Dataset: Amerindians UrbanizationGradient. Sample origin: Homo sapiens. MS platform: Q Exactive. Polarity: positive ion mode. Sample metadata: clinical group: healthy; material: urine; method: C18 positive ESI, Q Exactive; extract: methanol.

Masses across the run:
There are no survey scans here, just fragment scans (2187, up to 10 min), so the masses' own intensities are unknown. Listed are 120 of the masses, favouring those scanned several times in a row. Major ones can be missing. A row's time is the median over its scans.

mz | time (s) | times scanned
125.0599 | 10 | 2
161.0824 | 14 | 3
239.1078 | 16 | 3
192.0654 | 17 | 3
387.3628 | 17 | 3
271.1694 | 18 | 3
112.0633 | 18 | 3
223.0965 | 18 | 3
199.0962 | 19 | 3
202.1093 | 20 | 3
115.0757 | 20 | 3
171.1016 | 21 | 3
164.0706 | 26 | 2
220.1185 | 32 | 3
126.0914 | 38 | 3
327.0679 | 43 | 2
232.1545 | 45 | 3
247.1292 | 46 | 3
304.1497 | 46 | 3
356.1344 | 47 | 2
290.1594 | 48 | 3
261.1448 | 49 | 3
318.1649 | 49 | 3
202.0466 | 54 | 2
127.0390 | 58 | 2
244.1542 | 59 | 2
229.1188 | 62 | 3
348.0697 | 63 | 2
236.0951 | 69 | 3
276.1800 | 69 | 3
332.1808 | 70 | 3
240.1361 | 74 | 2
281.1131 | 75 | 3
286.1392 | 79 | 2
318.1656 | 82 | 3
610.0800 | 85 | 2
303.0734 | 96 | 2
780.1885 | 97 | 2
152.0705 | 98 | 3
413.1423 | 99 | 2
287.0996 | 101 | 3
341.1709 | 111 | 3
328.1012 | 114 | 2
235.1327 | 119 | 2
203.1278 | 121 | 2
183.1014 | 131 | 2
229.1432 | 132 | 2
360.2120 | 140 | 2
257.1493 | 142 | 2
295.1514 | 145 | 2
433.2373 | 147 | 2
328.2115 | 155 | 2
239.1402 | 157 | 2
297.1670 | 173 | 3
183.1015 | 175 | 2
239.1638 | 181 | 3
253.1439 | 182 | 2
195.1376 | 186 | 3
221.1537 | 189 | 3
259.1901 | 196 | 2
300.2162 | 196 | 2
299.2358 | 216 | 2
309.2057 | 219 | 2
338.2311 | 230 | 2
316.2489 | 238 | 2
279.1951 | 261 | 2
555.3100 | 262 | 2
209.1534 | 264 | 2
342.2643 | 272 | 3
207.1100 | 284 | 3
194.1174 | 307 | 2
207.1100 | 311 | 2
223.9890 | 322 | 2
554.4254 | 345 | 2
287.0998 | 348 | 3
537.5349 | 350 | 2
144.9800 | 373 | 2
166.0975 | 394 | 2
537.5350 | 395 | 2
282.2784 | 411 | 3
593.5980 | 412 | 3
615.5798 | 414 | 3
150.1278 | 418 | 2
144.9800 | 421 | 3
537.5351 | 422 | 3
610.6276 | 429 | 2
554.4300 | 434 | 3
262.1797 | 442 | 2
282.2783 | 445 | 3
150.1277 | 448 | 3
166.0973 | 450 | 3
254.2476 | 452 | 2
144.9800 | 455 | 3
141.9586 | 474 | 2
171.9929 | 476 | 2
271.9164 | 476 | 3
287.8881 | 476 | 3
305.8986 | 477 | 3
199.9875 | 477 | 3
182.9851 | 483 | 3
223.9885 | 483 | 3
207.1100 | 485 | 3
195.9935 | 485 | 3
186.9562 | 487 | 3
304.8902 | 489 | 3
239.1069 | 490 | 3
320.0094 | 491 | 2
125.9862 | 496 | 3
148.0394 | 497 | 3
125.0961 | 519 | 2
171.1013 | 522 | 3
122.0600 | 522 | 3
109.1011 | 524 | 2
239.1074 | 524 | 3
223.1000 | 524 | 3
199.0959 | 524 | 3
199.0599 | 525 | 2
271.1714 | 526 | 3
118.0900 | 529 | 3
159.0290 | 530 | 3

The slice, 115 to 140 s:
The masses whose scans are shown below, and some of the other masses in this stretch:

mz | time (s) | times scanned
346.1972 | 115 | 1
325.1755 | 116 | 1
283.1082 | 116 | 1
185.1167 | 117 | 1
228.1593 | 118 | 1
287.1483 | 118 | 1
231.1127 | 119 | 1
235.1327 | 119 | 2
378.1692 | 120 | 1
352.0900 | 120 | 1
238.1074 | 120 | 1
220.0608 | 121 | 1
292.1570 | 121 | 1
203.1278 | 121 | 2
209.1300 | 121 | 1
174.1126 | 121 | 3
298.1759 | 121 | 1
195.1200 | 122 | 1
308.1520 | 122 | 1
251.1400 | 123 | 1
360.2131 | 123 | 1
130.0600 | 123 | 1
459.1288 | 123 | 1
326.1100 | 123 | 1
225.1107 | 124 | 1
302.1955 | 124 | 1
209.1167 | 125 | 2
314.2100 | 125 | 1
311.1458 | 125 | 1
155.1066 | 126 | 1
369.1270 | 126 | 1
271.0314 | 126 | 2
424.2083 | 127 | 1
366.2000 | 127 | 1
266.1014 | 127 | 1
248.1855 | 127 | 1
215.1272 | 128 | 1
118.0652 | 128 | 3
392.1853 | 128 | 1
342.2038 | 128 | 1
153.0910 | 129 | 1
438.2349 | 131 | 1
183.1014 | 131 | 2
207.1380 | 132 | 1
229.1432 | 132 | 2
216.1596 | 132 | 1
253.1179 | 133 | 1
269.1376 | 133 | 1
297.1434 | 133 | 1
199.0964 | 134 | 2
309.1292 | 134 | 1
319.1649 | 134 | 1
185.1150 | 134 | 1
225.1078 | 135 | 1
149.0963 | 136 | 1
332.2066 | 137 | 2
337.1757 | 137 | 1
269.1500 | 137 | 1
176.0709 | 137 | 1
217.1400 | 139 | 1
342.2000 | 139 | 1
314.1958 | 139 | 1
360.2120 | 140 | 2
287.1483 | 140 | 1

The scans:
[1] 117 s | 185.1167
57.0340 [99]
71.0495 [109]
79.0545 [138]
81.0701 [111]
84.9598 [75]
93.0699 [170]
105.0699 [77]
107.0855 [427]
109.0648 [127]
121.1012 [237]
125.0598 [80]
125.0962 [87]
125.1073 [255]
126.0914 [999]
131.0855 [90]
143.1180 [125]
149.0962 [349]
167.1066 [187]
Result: Ion C10H17O3+, likely [M+H]+ of C10H16O3; structure open. Confidence 0.77.
Assigned peaks: 167.1066 C10H15O2+ (H2O lost) | 149.0962 C10H13O+ (2 H2O lost) | 131.0855 C10H11+ (3 H2O lost) | 125.0962 C8H13O+ (C2H4O2 lost) | 125.0598 C7H9O2+ (C3H8O lost) | 121.1012 C9H13+ (CH2O2 + H2O lost) | 109.0648 C7H9O+ (C3H8O2 lost) | 107.0855 C8H11+ (C2H6O3 lost) | 105.0699 C8H9+ | 93.0699 C7H9+ (C3H8O3 lost) | 81.0701 C6H9+ | 79.0545 C6H7+ | 71.0495 C4H7O+ | 57.0340 C3H5O+

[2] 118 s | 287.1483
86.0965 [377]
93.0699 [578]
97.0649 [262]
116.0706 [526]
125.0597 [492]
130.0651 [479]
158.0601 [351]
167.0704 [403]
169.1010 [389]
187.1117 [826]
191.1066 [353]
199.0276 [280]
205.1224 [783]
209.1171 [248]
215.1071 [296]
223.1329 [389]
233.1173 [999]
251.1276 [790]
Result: Mass differences fit 2 H2O to 251.1276, 3 H2O to 233.1173, CH2O2 + H2O to 223.1329. Small ions: 130.0651 C9H8N+, 116.0706 C5H10NO2+, 97.0649 C6H9O+, 93.0699 C7H9+, 86.0965 C5H12N+. Often a marker: 130.0651 (indole methylene), 86.0965 (leucine or isoleucine immonium); isomers are possible. No confident formula. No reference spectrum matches.

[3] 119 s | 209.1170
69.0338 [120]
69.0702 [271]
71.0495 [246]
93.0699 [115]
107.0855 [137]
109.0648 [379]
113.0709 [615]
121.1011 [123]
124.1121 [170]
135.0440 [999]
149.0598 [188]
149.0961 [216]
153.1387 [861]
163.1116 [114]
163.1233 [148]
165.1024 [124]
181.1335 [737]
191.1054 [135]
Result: Ion formula probably C12H17O3+. Confidence 0.87.
Assigned peaks: 163.1116 C11H15O+ (CH2O2 lost) | 149.0961 C10H13O+ (C2H4O2 lost) | 149.0598 C9H9O2+ (C3H8O lost) | 135.0440 C8H7O2+ (C4H10O lost) | 121.1011 C9H13+ (C3H4O3 lost) | 109.0648 C7H9O+ | 107.0855 C8H11+ | 93.0699 C7H9+ | 71.0495 C4H7O+ | 69.0702 C5H9+ | 69.0338 C4H5O+

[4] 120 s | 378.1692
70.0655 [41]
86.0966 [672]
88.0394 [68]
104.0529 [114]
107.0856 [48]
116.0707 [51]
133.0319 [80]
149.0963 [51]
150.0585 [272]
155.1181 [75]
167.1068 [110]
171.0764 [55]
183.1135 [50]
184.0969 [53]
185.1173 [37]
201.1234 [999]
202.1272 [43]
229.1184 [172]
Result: Tentatively Asp-Leu-Met, CSCCC(NC(=O)C(CC(C)C)NC(=O)C(N)CC(=O)O)C(=O)O or a related isomer (C15H27N3O6S, [M+H]+). Confidence 0.52.
Assigned peaks: 229.1184 C10H17N2O4+ | 201.1234 C9H17N2O3+ | 184.0969 C9H14NO3+ | 183.1135 C9H15N2O2+ | 171.0764 C7H11N2O3+ | 167.1068 C10H15O2+ | 155.1181 C8H15N2O+ | 150.0585 C5H12NO2S+ | 149.0963 C10H13O+ | 133.0319 C5H9O2S+ | 116.0707 C5H10NO2+ | 107.0856 C8H11+ | 104.0529 C4H10NS+ | 88.0394 C3H6NO2+ | 86.0966 C5H12N+ | 70.0655 C4H8N+
Possible structures for C15H27N3O6S [M+H]+ (probability): Asp-Leu-Met, CSCCC(NC(=O)C(CC(C)C)NC(=O)C(N)CC(=O)O)C(=O)O (0.18) | Asp-Ile-Met, CCC(C)C(NC(=O)C(N)CC(=O)O)C(=O)NC(CCSC)C(=O)O (0.05) | something else (0.77)

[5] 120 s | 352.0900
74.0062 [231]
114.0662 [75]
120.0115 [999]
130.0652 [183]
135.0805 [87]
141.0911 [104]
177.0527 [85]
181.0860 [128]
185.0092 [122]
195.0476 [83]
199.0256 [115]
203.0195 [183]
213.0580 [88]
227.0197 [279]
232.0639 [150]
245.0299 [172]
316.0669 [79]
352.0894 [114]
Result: Small ions: 141.0911 C8H13O2+, 135.0805 C9H11O+, 130.0652 C9H8N+, 114.0662 C4H8N3O+. Often a marker: 130.0652 (indole methylene); isomers are possible. No confident formula. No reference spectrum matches.

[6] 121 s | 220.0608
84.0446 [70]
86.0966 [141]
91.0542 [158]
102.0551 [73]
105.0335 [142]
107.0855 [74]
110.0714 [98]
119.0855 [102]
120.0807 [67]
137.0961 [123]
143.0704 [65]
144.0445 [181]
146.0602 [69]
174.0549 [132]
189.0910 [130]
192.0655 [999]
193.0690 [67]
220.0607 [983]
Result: Ion C11H10NO4+, likely [M+H]+ of C11H9NO4; structure open. Confidence 0.89.
Assigned peaks: 220.0607 precursor | 192.0655 C10H10NO3+ (CO lost) | 174.0549 C10H8NO2+ (CH2O2 lost) | 146.0602 C9H8NO+ (C2H2O3 lost) | 144.0445 C9H6NO+ (C2H4O3 lost) | 120.0807 C8H10N+ (C3O4 lost) | 105.0335 C7H5O+ | 91.0542 C7H7+ | 84.0446 C4H6NO+
Possible structures for C11H9NO4 [M+H]+ (probability): 4-hydroxy-8-methoxyquinoline-2-carboxylic acid, COc1cccc2c(O)cc(C(=O)O)nc12 (0.15) | COc1cc(C(=O)O)nc2c(O)cccc12 (0.09) | something else (0.76)

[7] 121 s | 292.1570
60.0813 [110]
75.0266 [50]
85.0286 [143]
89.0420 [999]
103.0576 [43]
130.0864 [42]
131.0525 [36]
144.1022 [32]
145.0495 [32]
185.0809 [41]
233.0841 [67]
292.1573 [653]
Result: Ion formula probably C13H26NO4S+. This scan alone may not settle the call. Confidence 0.75.
Assigned peaks: 292.1573 precursor | 233.0841 C10H17O4S+ (C3H9N lost) | 185.0809 C9H13O4+ | 130.0864 C6H12NO2+ | 103.0576 C5H11S+ | 89.0420 C4H9S+ | 85.0286 C4H5O2+ | 75.0266 C3H7S+ | 60.0813 C3H10N+

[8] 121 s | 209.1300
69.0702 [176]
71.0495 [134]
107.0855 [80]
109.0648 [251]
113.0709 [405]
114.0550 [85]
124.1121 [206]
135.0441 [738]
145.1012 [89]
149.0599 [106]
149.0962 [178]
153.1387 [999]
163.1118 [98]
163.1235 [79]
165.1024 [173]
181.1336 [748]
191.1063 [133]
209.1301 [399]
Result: Small ions: 165.1024 C9H13N2O+, 163.1235 C10H15N2+, 153.1387 C9H17N2+, 149.0962 C10H13O+, 145.1012 C11H13+, 124.1121 C8H14N+, 114.0550 C5H8NO2+, 113.0709 C5H9N2O+, 109.0648 C7H9O+, 107.0855 C8H11+, 71.0495 C4H7O+, 69.0702 C5H9+. No confident formula. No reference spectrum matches.

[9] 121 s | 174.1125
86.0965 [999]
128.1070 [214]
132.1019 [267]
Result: Tentatively N-acetyl-l-leucine, CC(=O)NC(CC(C)C)C(=O)O or a related isomer (C8H15NO3, [M+H]+). Confidence 0.63.
Assigned peaks: 132.1019 C6H14NO2+ (C2H2O lost) | 128.1070 C7H14NO+ (CH2O2 lost) | 86.0965 C5H12N+ (C3H4O3 lost)

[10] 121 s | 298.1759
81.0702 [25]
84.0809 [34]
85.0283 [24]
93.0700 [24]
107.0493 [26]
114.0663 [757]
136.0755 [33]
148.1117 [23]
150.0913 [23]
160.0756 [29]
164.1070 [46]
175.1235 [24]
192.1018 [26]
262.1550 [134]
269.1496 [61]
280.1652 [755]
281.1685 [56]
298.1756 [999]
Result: Ion formula probably C14H24N3O4+. This ion alone may not settle the call. Confidence 0.53.
Assigned peaks: 298.1756 precursor | 280.1652 C14H22N3O3+ (H2O lost) | 269.1496 C13H21N2O4+ (CH3N lost) | 262.1550 C14H20N3O2+ (2 H2O lost) | 164.1070 C10H14NO+ | 136.0755 C8H10NO+ | 114.0663 C4H8N3O+ | 84.0809 C5H10N+

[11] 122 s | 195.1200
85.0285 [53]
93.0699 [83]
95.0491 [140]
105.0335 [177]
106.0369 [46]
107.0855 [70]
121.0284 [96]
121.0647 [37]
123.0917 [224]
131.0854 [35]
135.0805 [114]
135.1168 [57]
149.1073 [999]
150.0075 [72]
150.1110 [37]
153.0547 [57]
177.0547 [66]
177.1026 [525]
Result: Small ions: 135.1168 C10H15+, 107.0855 C8H11+, 93.0699 C7H9+. No confident formula. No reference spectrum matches.

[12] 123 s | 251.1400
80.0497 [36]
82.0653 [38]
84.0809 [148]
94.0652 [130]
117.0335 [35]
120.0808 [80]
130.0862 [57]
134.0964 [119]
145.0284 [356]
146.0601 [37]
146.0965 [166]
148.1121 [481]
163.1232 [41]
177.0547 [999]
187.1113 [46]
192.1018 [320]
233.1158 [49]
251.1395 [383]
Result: Ion formula probably C13H19N2O3+. Confidence 0.67.
Assigned peaks: 251.1395 precursor | 192.1018 C11H14NO2+ (C2H5NO lost) | 177.0547 C10H9O3+ (C3H10N2 lost) | 163.1232 C10H15N2+ (C3H4O3 lost) | 148.1121 C10H14N+ | 146.0965 C10H12N+ | 134.0964 C9H12N+ | 130.0862 C6H12NO2+ | 120.0808 C8H10N+ | 94.0652 C6H8N+ | 84.0809 C5H10N+
Possible structures for C13H18N2O3 [M+H]+ (probability): COc1cc(C=CC(=O)NCCCN)ccc1O (0.33) | something else (0.67)

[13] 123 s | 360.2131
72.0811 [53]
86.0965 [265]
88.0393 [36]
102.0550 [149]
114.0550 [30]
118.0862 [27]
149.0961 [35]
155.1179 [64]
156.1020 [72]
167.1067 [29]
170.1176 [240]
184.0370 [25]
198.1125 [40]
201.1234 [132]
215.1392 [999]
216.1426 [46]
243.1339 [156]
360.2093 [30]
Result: Ion C16H30N3O6+, likely [M+H]+ of C16H29N3O6; structure open. Confidence 0.97.
Assigned peaks: 360.2093 precursor | 243.1339 C11H19N2O4+ | 215.1392 C10H19N2O3+ | 201.1234 C9H17N2O3+ | 170.1176 C9H16NO2+ | 156.1020 C8H14NO2+ | 155.1179 C8H15N2O+ | 102.0550 C4H8NO2+ | 86.0965 C5H12N+ | 72.0811 C4H10N+

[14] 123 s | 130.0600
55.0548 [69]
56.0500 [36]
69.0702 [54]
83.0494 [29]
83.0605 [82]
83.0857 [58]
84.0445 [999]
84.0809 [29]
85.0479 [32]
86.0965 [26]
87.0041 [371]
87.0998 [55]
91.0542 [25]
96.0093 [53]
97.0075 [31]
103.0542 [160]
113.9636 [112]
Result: Small ions: 84.0445 C4H6NO+, 83.0605 C4H7N2+. Often a marker: 84.0445 (glutamate or glutamine fragment); isomers are possible. No confident formula. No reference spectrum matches.

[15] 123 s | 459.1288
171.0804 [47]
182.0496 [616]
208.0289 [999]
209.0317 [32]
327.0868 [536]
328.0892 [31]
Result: Likely CSc1nc(NC(=O)NC(C(=O)O)C(C)O)c2ncn(C3OC(CO)C(O)C3O)c2n1 (C16H22N6O8S, [M+H]+). Confidence 0.74.
Assigned peaks: 327.0868 C11H15N6O4S+ | 208.0289 C7H6N5OS+ | 182.0496 C6H8N5S+ | 171.0804 C12H11O+
Possible structures for C16H22N6O8S [M+H]+ (probability): CSc1nc(NC(=O)NC(C(=O)O)C(C)O)c2ncn(C3OC(CO)C(O)C3O)c2n1 (0.74) | something else (0.26)

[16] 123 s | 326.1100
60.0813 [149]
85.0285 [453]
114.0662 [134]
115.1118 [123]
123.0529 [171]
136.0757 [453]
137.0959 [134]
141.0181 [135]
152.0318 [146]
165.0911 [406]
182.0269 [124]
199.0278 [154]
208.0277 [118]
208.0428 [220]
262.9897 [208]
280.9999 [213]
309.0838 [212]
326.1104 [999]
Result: Tentatively indol-3-ylacetylglutamine, NC(=O)CCC(NC(=O)Cc1c[nH]c2ccccc12)C(=O)O or a related isomer (C15H17N3O4, [M+Na]+). Confidence 0.50. Class: Carboxylic acids and derivatives.
Assigned peaks: 326.1104 precursor | 309.0838 C15H14N2NaO4+ (NH3 lost) | 165.0911 C10H13O2+ | 152.0318 C5H7NNaO3+ | 141.0181 C6H5O4+ | 137.0959 C9H13O+ | 136.0757 C8H10NO+ | 123.0529 C4H8N2NaO+ | 114.0662 C4H8N3O+ | 85.0285 C4H5O2+ | 60.0813 C3H10N+
Possible structures for C15H17N3O4 [M+Na]+ (probability): indol-3-ylacetylglutamine, NC(=O)CCC(NC(=O)Cc1c[nH]c2ccccc12)C(=O)O (0.39) | something else (0.61)

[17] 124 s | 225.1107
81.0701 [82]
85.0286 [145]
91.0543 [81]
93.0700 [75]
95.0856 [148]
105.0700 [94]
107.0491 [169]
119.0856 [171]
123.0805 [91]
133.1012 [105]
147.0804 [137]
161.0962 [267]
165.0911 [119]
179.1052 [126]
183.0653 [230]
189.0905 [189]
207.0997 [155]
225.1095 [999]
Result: Mass differences fit H2O to 207.0997, 2 H2O to 189.0905, CH2O2 to 179.1052. Small ions: 133.1012 C10H13+, 119.0856 C9H11+, 105.0700 C8H9+, 95.0856 C7H11+, 93.0700 C7H9+, 91.0543 C7H7+, 85.0286 C4H5O2+, 81.0701 C6H9+. Often a marker: 91.0543 (benzyl or tropylium); isomers are possible. No confident formula. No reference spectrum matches. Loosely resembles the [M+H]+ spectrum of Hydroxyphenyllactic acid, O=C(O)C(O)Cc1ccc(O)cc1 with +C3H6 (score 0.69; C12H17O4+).

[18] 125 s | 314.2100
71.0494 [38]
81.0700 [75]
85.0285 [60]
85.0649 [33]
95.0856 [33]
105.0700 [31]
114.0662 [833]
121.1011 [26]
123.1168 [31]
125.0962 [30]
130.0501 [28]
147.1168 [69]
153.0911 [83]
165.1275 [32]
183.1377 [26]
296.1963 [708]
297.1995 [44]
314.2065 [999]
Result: Small ions: 147.1168 C11H15+, 114.0662 C4H8N3O+, 85.0285 C4H5O2+, 81.0700 C6H9+. No confident formula. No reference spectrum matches.

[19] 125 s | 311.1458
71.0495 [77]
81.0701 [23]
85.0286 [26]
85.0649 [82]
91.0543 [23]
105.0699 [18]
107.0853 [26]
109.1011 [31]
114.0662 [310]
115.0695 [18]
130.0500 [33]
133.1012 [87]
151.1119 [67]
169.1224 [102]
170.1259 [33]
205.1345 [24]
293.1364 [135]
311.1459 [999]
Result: Ion C14H24NaO6+, likely [M+Na]+ of C14H24O6; structure open. This scan alone may not settle the call. Confidence 0.83.
Assigned peaks: 311.1459 precursor | 293.1364 C14H22NaO5+ (H2O lost) | 169.1224 C10H17O2+ | 151.1119 C10H15O+ | 133.1012 C10H13+ | 109.1011 C8H13+ | 107.0853 C8H11+ | 105.0699 C8H9+ | 91.0543 C7H7+ | 85.0649 C5H9O+ | 85.0286 C4H5O2+ | 81.0701 C6H9+ | 71.0495 C4H7O+

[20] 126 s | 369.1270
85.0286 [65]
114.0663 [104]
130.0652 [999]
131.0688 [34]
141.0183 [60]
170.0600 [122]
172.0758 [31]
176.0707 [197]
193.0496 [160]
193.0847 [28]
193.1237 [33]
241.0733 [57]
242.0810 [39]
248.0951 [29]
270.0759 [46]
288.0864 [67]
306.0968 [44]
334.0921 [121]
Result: Ion formula probably C16H21N2O8+. This scan alone may not settle the call. Confidence 0.72.
Assigned peaks: 334.0921 C16H16NO7+ (H2O + NH3 lost) | 306.0968 C15H16NO6+ (CH5NO2 lost) | 288.0864 C15H14NO5+ | 270.0759 C15H12NO4+ | 193.0496 C10H9O4+ | 176.0707 C10H10NO2+ | 170.0600 C11H8NO+ | 141.0183 C6H5O4+ | 130.0652 C9H8N+ | 85.0286 C4H5O2+
Possible structures for C16H17NO8 [M+NH4]+ (probability): Indolylacetylglucuronide, O=C(Cc1c[nH]c2ccccc12)OC1OC(C(=O)O)C(O)C(O)C1O (0.08) | O=C(O)Cc1cn(C2OC(C(=O)O)C(O)C(O)C2O)c2ccccc12 (in silico) (0.03) | something else (0.89)

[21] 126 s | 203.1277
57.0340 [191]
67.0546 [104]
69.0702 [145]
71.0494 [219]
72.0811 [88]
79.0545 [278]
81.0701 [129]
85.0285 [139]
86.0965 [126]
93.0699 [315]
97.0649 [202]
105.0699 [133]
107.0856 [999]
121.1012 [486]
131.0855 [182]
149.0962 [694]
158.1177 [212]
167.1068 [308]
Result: Mass differences fit 2 H2O to 167.1068, 3 H2O to 149.0962. Small ions: 158.1177 C8H16NO2+, 97.0649 C6H9O+, 86.0965 C5H12N+, 85.0285 C4H5O2+, 81.0701 C6H9+, 72.0811 C4H10N+, 71.0494 C4H7O+, 69.0702 C5H9+, 67.0546 C5H7+, 57.0340 C3H5O+. No confident formula. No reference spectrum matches.

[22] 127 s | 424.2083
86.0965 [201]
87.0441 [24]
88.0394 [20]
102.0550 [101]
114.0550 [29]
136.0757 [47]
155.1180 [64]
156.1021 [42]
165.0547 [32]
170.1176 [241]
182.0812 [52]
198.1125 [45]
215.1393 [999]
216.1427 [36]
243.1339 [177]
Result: Ion C20H30N3O7+, likely [M+H]+ of C20H29N3O7; structure open. Confidence 0.96.
Assigned peaks: 243.1339 C11H19N2O4+ | 215.1393 C10H19N2O3+ | 198.1125 C10H16NO3+ | 182.0812 C9H12NO3+ | 170.1176 C9H16NO2+ | 156.1021 C8H14NO2+ | 155.1180 C8H15N2O+ | 136.0757 C8H10NO+ | 102.0550 C4H8NO2+ | 86.0965 C5H12N+

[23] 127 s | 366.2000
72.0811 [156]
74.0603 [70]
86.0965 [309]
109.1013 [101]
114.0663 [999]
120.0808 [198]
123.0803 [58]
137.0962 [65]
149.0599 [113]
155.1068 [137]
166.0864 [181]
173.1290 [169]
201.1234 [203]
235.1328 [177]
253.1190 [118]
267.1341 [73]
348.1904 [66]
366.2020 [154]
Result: Ion formula probably C18H28N3O5+. This scan alone may not settle the call. Confidence 0.55.
Assigned peaks: 366.2020 precursor | 348.1904 C18H26N3O4+ (H2O lost) | 267.1341 C13H19N2O4+ (C5H9NO lost) | 253.1190 C12H17N2O4+ | 235.1328 C14H19O3+ | 201.1234 C9H17N2O3+ | 173.1290 C8H17N2O2+ | 166.0864 C9H12NO2+ | 155.1068 C9H15O2+ | 149.0599 C9H9O2+ | 137.0962 C9H13O+ | 123.0803 C8H11O+ | 120.0808 C8H10N+ | 114.0663 C4H8N3O+ | 109.1013 C8H13+ | 86.0965 C5H12N+ | 74.0603 C3H8NO+ | 72.0811 C4H10N+
Possible structures for C18H27N3O5 [M+H]+ (probability): Phe-Ser-Leu, CC(C)CC(NC(=O)C(CO)NC(=O)C(N)Cc1ccccc1)C(=O)O (0.18) | Phe-Ser-Ile, CCC(C)C(NC(=O)C(CO)NC(=O)C(N)Cc1ccccc1)C(=O)O (0.04) | something else (0.78)

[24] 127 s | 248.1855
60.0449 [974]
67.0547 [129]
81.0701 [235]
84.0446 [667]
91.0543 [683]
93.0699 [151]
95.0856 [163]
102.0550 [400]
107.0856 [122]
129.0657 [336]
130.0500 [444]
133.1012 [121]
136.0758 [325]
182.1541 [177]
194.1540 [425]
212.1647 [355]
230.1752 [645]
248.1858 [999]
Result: A weak lead: SPB 12:1;O4, C12H25NO4, [M+H]+. Confidence 0.56.
Assigned peaks: 248.1858 precursor | 230.1752 C12H24NO3+ (H2O lost) | 212.1647 C12H22NO2+ (2 H2O lost) | 194.1540 C12H20NO+ (3 H2O lost) | 182.1541 C11H20NO+ | 136.0758 C8H10NO+ | 133.1012 C10H13+ | 130.0500 C5H8NO3+ | 107.0856 C8H11+ | 102.0550 C4H8NO2+ | 95.0856 C7H11+ | 93.0699 C7H9+ | 91.0543 C7H7+ | 84.0446 C4H6NO+ | 81.0701 C6H9+ | 67.0547 C5H7+ | 60.0449 C2H6NO+

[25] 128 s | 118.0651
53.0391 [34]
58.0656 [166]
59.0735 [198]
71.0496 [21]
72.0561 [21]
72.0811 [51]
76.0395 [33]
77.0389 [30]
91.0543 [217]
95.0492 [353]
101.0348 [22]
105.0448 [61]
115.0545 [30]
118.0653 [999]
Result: The ion is C8H8N+.

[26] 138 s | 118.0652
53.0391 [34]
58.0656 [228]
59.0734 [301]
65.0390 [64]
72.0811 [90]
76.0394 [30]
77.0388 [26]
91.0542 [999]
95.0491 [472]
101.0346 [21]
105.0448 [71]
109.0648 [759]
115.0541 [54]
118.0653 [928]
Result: The ion is C8H8N+.

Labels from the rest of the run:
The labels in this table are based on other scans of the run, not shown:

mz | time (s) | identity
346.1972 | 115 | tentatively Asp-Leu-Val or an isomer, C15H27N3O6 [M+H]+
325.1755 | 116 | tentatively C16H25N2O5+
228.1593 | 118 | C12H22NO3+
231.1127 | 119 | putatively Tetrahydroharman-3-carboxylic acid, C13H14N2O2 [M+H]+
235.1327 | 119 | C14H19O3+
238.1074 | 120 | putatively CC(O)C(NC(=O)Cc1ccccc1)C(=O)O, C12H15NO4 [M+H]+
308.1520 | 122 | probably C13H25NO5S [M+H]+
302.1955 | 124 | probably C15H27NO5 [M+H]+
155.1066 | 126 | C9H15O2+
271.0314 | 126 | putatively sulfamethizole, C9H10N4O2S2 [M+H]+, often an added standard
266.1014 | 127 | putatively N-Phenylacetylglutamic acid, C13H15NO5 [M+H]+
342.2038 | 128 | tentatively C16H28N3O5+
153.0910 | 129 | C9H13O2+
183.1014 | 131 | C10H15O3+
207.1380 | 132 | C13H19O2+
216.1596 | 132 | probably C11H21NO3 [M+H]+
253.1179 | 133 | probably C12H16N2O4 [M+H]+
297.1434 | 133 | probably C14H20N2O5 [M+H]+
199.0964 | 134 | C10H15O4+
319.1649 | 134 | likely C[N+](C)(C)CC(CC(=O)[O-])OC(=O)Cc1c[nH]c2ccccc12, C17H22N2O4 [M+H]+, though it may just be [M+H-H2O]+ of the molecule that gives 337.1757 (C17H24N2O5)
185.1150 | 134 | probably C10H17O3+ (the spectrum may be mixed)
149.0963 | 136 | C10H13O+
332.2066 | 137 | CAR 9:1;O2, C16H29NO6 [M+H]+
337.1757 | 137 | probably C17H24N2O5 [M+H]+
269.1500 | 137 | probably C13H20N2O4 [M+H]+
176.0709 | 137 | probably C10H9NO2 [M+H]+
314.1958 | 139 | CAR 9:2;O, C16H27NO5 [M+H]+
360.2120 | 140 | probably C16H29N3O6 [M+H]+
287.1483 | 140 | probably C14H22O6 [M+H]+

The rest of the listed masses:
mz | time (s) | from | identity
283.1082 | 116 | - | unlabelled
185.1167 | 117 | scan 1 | probably C10H16O3 [M+H]+
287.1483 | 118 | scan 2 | unlabelled
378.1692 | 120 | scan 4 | tentatively Asp-Leu-Met or an isomer, C15H27N3O6S [M+H]+
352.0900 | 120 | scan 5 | unlabelled
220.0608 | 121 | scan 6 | probably C11H9NO4 [M+H]+
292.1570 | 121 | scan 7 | tentatively C13H26NO4S+
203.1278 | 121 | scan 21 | unlabelled
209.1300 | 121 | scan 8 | unlabelled
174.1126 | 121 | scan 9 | tentatively N-acetyl-l-leucine or an isomer, C8H15NO3 [M+H]+
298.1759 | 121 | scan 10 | tentatively C14H24N3O4+
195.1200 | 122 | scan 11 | unlabelled
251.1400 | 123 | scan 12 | tentatively C13H19N2O3+
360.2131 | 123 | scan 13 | probably C16H29N3O6 [M+H]+
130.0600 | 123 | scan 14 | unlabelled
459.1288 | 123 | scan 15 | likely CSc1nc(NC(=O)NC(C(=O)O)C(C)O)c2ncn(C3OC(CO)C(O)C3O)c2n1, C16H22N6O8S [M+H]+
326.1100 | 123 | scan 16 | tentatively indol-3-ylacetylglutamine or an isomer, C15H17N3O4 [M+Na]+
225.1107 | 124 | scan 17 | unlabelled
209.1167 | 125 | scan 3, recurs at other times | tentatively C12H17O3+ (perhaps background, or a peak's tail)
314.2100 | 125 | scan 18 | unlabelled
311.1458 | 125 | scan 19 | probably C14H24O6 [M+Na]+
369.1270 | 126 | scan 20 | tentatively C16H21N2O8+
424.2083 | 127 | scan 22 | probably C20H29N3O7 [M+H]+
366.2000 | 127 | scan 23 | tentatively C18H28N3O5+
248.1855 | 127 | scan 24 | tentatively SPB 12:1;O4, C12H25NO4 [M+H]+
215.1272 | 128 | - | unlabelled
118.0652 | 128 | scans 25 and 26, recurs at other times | probably C8H8N+ (perhaps background, or a peak's tail)
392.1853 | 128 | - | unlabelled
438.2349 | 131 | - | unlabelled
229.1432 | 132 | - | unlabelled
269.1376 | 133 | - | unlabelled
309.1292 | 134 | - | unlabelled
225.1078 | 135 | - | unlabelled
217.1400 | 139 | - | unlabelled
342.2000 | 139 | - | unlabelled